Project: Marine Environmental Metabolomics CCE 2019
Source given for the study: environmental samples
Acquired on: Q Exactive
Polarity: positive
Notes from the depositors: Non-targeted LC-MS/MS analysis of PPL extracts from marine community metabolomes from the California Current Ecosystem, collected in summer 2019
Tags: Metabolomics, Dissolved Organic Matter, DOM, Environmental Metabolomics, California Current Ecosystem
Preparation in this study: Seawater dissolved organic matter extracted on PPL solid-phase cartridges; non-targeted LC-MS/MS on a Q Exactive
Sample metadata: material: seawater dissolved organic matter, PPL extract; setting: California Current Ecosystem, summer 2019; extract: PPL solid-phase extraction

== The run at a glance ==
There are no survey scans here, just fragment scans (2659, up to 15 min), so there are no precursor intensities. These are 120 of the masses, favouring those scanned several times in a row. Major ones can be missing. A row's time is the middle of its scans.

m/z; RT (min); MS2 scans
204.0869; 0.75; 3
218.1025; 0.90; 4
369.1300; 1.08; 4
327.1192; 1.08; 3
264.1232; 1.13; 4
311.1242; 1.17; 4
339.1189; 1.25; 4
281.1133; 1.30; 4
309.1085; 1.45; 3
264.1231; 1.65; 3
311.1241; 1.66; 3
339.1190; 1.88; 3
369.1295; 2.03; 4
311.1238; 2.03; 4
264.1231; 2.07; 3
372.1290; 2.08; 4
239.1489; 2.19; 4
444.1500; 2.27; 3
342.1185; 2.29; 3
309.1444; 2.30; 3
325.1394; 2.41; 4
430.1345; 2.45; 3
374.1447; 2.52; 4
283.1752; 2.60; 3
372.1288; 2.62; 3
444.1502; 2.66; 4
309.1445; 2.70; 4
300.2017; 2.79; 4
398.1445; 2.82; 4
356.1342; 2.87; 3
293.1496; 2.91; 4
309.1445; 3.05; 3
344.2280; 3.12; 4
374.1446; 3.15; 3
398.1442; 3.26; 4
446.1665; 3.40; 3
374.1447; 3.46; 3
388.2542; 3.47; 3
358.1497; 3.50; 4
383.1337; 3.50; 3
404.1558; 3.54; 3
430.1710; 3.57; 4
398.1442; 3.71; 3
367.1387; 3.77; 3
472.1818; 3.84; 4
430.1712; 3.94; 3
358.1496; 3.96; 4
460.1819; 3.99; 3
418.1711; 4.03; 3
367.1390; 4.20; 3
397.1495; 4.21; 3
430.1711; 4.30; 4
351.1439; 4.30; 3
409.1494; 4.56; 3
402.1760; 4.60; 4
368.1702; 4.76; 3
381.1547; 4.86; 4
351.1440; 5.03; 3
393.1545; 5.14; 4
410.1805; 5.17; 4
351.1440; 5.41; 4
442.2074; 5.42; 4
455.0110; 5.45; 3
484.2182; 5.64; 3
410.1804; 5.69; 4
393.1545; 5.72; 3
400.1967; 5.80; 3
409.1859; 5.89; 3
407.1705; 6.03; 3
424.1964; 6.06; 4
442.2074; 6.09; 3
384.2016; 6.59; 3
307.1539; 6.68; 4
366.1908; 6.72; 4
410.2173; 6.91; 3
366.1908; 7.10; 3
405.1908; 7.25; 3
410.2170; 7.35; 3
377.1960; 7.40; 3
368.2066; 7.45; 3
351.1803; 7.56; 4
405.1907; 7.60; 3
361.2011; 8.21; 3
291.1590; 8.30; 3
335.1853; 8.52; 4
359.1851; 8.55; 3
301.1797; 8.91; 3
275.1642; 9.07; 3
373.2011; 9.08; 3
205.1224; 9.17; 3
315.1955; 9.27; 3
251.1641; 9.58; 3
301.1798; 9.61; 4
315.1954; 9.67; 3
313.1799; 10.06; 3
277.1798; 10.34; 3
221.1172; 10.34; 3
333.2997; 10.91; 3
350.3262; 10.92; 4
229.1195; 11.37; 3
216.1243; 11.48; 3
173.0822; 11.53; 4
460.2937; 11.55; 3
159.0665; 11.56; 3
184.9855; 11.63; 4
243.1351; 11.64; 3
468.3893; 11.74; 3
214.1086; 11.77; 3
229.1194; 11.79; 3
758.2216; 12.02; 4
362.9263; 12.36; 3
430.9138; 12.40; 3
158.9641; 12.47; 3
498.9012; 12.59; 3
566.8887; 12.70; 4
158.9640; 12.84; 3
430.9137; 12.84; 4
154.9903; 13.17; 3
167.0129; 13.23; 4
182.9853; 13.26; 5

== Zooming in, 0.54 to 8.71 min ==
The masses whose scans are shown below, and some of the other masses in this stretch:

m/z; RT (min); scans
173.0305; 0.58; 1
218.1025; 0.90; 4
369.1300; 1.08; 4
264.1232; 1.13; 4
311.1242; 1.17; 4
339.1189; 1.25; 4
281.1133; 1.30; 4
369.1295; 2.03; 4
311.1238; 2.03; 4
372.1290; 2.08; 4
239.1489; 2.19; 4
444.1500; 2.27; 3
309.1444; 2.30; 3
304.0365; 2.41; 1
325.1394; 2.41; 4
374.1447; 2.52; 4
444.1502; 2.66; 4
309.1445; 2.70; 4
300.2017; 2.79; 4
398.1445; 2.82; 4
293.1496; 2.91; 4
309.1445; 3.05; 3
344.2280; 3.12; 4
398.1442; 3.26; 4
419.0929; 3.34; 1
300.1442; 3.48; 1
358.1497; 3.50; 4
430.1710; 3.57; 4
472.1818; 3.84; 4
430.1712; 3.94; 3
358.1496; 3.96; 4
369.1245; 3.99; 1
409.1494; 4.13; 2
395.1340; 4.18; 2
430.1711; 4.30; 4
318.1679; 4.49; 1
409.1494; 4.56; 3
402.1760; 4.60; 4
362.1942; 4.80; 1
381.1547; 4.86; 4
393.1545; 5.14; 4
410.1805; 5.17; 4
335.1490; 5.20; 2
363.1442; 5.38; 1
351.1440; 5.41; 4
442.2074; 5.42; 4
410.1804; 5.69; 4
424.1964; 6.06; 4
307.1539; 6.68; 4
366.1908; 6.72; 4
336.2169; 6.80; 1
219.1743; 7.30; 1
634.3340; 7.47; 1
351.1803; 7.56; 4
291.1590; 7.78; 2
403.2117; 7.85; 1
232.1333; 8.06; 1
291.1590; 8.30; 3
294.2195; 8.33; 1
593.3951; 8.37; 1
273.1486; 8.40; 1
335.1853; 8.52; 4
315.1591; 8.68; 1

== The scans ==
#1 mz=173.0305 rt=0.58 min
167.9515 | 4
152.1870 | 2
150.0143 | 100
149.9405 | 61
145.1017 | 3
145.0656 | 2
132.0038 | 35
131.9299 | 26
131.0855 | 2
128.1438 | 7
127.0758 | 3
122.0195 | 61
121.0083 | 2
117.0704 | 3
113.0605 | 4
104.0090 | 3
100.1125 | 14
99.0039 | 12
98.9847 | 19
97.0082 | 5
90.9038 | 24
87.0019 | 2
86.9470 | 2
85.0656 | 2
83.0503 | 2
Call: No formula scored well. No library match.

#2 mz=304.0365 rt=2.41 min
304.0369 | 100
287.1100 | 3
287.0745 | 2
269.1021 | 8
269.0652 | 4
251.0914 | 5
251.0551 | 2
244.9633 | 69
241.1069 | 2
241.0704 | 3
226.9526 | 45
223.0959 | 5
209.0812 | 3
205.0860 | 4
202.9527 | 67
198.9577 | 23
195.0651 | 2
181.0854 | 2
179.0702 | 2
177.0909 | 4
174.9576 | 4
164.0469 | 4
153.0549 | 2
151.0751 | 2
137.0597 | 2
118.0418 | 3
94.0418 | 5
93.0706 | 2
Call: Neutral losses: C3H9N to 244.9633. No formula scored well. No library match.

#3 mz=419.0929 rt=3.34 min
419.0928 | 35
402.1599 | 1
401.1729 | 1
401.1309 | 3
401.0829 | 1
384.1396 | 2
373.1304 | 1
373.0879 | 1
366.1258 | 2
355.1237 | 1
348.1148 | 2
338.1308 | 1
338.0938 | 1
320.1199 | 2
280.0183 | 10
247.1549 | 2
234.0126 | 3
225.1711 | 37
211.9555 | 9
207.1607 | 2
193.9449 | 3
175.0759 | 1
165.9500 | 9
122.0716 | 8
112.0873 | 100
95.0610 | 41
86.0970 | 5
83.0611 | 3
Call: By mass alone: 122.0716 C6H8N3+, 112.0873 C5H10N3+, 95.0610 C5H7N2+. No formula scored well. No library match.

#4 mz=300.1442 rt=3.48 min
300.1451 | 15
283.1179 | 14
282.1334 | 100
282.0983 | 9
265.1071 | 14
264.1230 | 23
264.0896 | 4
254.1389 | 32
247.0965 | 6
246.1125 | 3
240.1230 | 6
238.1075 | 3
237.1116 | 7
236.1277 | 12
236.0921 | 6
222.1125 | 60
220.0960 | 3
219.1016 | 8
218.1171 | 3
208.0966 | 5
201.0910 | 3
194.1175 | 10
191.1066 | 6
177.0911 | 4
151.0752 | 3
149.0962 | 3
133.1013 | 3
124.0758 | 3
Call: Ion C14H22NO6+, likely [M+H]+ of C14H21NO6; structure open. (p = 0.93)

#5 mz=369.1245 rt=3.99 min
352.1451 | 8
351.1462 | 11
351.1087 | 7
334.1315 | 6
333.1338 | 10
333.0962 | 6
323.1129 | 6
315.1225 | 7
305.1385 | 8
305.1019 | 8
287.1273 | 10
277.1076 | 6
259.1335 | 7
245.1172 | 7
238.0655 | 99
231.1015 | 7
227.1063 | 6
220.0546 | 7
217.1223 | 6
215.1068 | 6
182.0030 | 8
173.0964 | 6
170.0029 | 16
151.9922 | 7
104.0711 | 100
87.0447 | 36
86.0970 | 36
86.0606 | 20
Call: By mass alone: 104.0711 C4H10NO2+, 87.0447 C4H7O2+, 86.0970 C5H12N+, 86.0606 C4H8NO+. No formula scored well. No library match.

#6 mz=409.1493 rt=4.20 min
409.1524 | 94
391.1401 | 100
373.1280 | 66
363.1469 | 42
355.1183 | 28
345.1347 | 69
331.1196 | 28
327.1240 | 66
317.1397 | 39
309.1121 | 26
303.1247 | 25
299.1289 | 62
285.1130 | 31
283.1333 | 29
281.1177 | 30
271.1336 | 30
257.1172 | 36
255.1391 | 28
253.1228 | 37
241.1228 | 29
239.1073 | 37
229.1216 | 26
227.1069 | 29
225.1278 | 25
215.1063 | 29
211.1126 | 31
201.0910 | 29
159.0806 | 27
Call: Composition C20H25O9+; not identified further. (p = 1.00)

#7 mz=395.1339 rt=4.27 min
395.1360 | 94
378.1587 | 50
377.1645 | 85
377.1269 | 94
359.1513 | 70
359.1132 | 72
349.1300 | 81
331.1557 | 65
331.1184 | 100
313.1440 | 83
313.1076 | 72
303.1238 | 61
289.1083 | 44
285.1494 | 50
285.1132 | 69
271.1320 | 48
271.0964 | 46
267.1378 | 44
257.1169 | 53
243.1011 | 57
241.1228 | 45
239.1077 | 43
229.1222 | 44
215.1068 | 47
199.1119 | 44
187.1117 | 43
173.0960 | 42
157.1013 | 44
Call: Composition C19H23O9+; not identified further. (p = 1.00)

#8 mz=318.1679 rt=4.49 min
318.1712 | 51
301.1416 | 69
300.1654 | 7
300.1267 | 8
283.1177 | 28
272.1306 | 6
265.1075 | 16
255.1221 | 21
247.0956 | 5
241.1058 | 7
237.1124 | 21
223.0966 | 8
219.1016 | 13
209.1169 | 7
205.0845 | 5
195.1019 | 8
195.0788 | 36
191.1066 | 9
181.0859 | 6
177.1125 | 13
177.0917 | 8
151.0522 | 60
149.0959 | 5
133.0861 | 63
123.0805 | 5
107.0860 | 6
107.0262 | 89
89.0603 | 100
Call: Composition C12H29ClNO6+; not identified further. (p = 0.92)

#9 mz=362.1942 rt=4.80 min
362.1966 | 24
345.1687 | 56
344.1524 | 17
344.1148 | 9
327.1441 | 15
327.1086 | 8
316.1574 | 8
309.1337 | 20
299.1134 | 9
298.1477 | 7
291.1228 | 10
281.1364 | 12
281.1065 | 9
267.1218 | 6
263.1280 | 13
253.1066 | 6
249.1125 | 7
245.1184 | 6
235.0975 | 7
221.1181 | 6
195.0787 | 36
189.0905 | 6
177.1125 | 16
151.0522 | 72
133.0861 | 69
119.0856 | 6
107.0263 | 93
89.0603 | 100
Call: Ion C14H33ClNO7+, likely [M+NH4]+ of C14H29ClO7; structure open. (p = 0.90).
Candidates for C14H29ClO7 [M+NH4]+, with the chance of each: OCCOCCOCCOCCOCCOCCOCCCl: 0.43; other: 0.57

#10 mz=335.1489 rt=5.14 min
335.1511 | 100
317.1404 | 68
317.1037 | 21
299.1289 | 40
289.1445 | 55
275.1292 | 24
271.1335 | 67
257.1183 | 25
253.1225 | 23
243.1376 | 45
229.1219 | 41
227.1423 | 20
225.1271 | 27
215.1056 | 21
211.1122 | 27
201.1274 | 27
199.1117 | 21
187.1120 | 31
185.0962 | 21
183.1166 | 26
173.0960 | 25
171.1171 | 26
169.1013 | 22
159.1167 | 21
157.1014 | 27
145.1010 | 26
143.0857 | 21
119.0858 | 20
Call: Neutral losses: 2 H2O to 299.1289, CH2O2 to 289.1445, C2H4O2 to 275.1292, CH2O2 + H2O to 271.1335. Ion C18H23O6+, likely [M+H]+ of C18H22O6; structure open. (p = 0.87)

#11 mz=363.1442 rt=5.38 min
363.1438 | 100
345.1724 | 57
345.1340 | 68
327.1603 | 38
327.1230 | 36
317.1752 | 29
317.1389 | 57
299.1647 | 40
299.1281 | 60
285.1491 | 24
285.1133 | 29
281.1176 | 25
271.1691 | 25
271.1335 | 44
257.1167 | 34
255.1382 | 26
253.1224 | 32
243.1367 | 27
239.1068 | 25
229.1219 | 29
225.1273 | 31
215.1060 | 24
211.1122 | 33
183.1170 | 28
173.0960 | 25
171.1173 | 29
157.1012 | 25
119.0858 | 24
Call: Composition C19H23O7+; not identified further. (p = 0.99)

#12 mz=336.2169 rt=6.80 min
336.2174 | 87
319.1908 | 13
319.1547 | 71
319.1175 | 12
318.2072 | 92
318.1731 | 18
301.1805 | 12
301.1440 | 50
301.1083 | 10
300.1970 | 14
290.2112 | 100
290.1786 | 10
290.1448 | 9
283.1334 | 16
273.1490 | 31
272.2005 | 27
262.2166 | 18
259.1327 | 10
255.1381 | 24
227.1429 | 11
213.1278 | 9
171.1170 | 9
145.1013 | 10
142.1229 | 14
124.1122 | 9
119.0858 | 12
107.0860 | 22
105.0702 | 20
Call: Composition C19H30NO4+; not identified further. (p = 1.00)

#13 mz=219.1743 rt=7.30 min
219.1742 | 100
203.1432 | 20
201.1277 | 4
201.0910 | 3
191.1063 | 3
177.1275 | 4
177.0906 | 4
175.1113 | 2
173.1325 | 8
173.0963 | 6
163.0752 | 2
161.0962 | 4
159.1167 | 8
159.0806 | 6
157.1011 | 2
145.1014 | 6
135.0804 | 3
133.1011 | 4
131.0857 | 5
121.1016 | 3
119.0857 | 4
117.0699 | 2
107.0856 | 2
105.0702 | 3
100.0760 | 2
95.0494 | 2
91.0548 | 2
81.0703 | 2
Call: Composition C15H23O+; not identified further. (p = 1.00).
Candidates for C15H24O2 [M+H-H2O]+, with the chance of each: 3,5-Di-tert-butyl-4-hydroxybenzyl alcohol, CC(C)(C)c1cc(CO)cc(C(C)(C)C)c1O: 0.16; Geranyl tiglate, CC=C(C)C(=O)OCC=C(C)CCC=C(C)C: 0.06; other: 0.78

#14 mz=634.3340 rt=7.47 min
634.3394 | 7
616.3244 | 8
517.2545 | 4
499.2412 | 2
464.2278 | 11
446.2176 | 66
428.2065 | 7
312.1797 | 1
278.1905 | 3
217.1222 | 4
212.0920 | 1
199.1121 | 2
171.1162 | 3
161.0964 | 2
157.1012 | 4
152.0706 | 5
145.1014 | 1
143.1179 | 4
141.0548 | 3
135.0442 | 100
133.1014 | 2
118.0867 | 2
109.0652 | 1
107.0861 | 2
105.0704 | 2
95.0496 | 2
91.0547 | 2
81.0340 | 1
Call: By mass alone: 152.0706 C8H10NO2+. Candidate ion formulas, none certain: C32H48N3O10+, score 0.26. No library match.

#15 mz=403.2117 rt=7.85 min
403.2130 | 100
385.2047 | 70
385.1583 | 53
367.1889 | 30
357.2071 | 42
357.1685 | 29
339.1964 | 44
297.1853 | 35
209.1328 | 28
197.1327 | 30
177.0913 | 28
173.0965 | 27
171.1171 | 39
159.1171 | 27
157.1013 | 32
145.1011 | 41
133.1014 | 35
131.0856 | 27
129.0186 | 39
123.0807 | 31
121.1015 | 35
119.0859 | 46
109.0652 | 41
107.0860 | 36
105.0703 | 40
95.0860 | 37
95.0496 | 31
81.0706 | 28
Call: Neutral losses: CH2O2 to 357.2071, CH2O2 + H2O to 339.1964. Composition C23H31O6+; not identified further. (p = 1.00)

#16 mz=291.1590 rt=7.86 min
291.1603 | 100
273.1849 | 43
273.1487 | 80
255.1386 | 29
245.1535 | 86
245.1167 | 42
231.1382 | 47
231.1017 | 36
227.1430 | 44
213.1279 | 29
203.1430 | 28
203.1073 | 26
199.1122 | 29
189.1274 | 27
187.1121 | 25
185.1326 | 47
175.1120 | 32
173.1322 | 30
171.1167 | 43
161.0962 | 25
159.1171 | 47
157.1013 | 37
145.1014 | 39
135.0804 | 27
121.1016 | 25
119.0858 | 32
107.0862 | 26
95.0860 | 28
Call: Level 3: related to the [M+H-H2O]+ ion of artemisinin, CC1CCC2C(C)C(=O)OC3OC4(C)CCC1C32OO4, with +C2H2 (+26.0157 Da). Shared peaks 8, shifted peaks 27. Ion formula C17H23O4+. The scaffold is a hypothesis.

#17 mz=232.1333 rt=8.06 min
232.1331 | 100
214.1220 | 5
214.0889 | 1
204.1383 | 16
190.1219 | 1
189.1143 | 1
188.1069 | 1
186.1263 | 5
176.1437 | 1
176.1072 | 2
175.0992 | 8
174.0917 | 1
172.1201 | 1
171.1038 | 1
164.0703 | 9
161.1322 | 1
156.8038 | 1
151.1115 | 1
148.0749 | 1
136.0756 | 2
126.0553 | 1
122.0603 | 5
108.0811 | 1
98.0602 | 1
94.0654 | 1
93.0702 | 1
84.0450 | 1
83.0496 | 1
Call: Composition C14H18NO2+; not identified further. (p = 1.00)

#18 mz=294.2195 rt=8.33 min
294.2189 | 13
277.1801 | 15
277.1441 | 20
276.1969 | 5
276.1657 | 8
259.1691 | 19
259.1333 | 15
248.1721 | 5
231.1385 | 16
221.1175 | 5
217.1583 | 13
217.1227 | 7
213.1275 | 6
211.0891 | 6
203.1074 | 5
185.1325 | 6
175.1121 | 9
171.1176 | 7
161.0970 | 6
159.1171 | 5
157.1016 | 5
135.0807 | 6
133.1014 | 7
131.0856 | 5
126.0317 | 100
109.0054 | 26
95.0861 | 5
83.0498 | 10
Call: By mass alone: 171.1176 C13H15+, 135.0807 C9H11O+, 131.0856 C10H11+, 95.0861 C7H11+, 83.0498 C5H7O+. No formula scored well. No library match.

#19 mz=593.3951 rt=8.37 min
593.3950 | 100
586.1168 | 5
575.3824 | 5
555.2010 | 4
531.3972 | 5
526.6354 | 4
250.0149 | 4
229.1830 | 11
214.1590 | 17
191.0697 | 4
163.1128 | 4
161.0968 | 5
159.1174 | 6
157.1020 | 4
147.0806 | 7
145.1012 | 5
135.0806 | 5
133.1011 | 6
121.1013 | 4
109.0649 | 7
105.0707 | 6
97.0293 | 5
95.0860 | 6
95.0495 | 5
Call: Formula only (level 4): ion C36H53N2O5+; adduct uncertain.

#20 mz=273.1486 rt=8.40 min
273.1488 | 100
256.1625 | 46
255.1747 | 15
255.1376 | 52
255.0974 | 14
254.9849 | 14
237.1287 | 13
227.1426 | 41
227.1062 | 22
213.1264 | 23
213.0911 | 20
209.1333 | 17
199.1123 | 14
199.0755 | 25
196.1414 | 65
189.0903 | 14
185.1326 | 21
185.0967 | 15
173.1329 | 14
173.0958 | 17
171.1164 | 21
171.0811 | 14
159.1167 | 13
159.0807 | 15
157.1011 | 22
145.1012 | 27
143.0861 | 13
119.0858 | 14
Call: Neutral losses: H2O to 255.1376, CH2O2 to 227.1426, C2H6O to 227.1062, CH2O2 + H2O to 209.1333. Composition C17H21O3+; not identified further. May be an in-source fragment. (p = 0.91)

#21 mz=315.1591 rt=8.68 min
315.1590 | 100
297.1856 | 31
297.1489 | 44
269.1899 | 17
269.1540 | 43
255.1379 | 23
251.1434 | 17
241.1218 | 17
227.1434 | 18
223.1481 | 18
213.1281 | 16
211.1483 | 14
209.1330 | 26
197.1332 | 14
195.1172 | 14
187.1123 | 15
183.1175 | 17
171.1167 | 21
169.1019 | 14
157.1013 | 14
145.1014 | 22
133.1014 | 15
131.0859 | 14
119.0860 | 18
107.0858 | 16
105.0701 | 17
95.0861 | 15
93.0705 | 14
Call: Composition C19H23O4+; not identified further. (p = 1.00)

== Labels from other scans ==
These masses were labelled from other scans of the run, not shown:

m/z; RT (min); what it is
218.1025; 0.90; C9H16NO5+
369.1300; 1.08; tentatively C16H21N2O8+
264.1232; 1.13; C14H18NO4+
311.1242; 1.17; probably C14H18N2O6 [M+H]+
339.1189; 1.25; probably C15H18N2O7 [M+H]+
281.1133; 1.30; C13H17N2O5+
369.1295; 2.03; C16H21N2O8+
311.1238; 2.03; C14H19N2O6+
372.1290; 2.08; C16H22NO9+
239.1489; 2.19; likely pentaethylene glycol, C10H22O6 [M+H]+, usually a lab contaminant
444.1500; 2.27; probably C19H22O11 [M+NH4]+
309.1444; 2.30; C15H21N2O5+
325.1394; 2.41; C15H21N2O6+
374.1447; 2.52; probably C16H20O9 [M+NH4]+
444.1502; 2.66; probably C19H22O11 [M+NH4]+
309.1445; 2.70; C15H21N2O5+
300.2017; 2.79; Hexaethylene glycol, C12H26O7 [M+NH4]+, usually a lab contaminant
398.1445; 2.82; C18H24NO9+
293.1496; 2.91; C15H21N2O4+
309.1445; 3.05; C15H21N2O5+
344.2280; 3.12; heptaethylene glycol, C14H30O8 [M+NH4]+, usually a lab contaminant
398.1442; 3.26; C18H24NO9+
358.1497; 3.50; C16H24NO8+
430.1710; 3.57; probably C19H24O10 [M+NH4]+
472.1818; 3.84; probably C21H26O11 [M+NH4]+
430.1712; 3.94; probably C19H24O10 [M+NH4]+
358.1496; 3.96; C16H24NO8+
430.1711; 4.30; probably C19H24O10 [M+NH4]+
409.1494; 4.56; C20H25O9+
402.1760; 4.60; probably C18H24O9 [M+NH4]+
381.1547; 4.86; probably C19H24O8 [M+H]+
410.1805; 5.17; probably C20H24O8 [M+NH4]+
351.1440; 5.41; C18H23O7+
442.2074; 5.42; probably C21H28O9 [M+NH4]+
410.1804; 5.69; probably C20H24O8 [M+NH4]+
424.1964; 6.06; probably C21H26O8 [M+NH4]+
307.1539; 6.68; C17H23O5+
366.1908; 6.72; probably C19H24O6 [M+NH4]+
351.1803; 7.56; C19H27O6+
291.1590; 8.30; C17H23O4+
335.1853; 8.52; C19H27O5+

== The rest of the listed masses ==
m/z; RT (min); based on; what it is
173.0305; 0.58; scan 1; not assigned
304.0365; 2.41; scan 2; not assigned
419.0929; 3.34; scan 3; not assigned
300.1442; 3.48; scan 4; probably C14H21NO6 [M+H]+
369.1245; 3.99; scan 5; not assigned
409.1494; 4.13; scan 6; C20H25O9+
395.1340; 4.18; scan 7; C19H23O9+
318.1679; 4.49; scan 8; C12H29ClNO6+
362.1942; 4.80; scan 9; probably C14H29ClO7 [M+NH4]+
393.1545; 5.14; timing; probably [M+H]+ of the molecule that gives 410.1805 (C20H24O8)
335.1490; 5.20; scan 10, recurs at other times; probably C18H22O6 [M+H]+ (perhaps background, or a peak's tail)
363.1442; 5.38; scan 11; C19H23O7+
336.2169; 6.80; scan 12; C19H30NO4+
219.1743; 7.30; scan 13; C15H23O+
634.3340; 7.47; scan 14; not assigned
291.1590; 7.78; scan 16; C17H23O4+
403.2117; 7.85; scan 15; C23H31O6+
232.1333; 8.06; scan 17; C14H18NO2+
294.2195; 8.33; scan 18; not assigned
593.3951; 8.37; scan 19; C36H53N2O5+
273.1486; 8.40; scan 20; probably C17H21O3+
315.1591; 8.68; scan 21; C19H23O4+

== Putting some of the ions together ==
- At 5.17 min, 2 masses probably come from one molecule, C20H24O8: 410.1805 [M+NH4]+ and 393.1545 [M+H]+.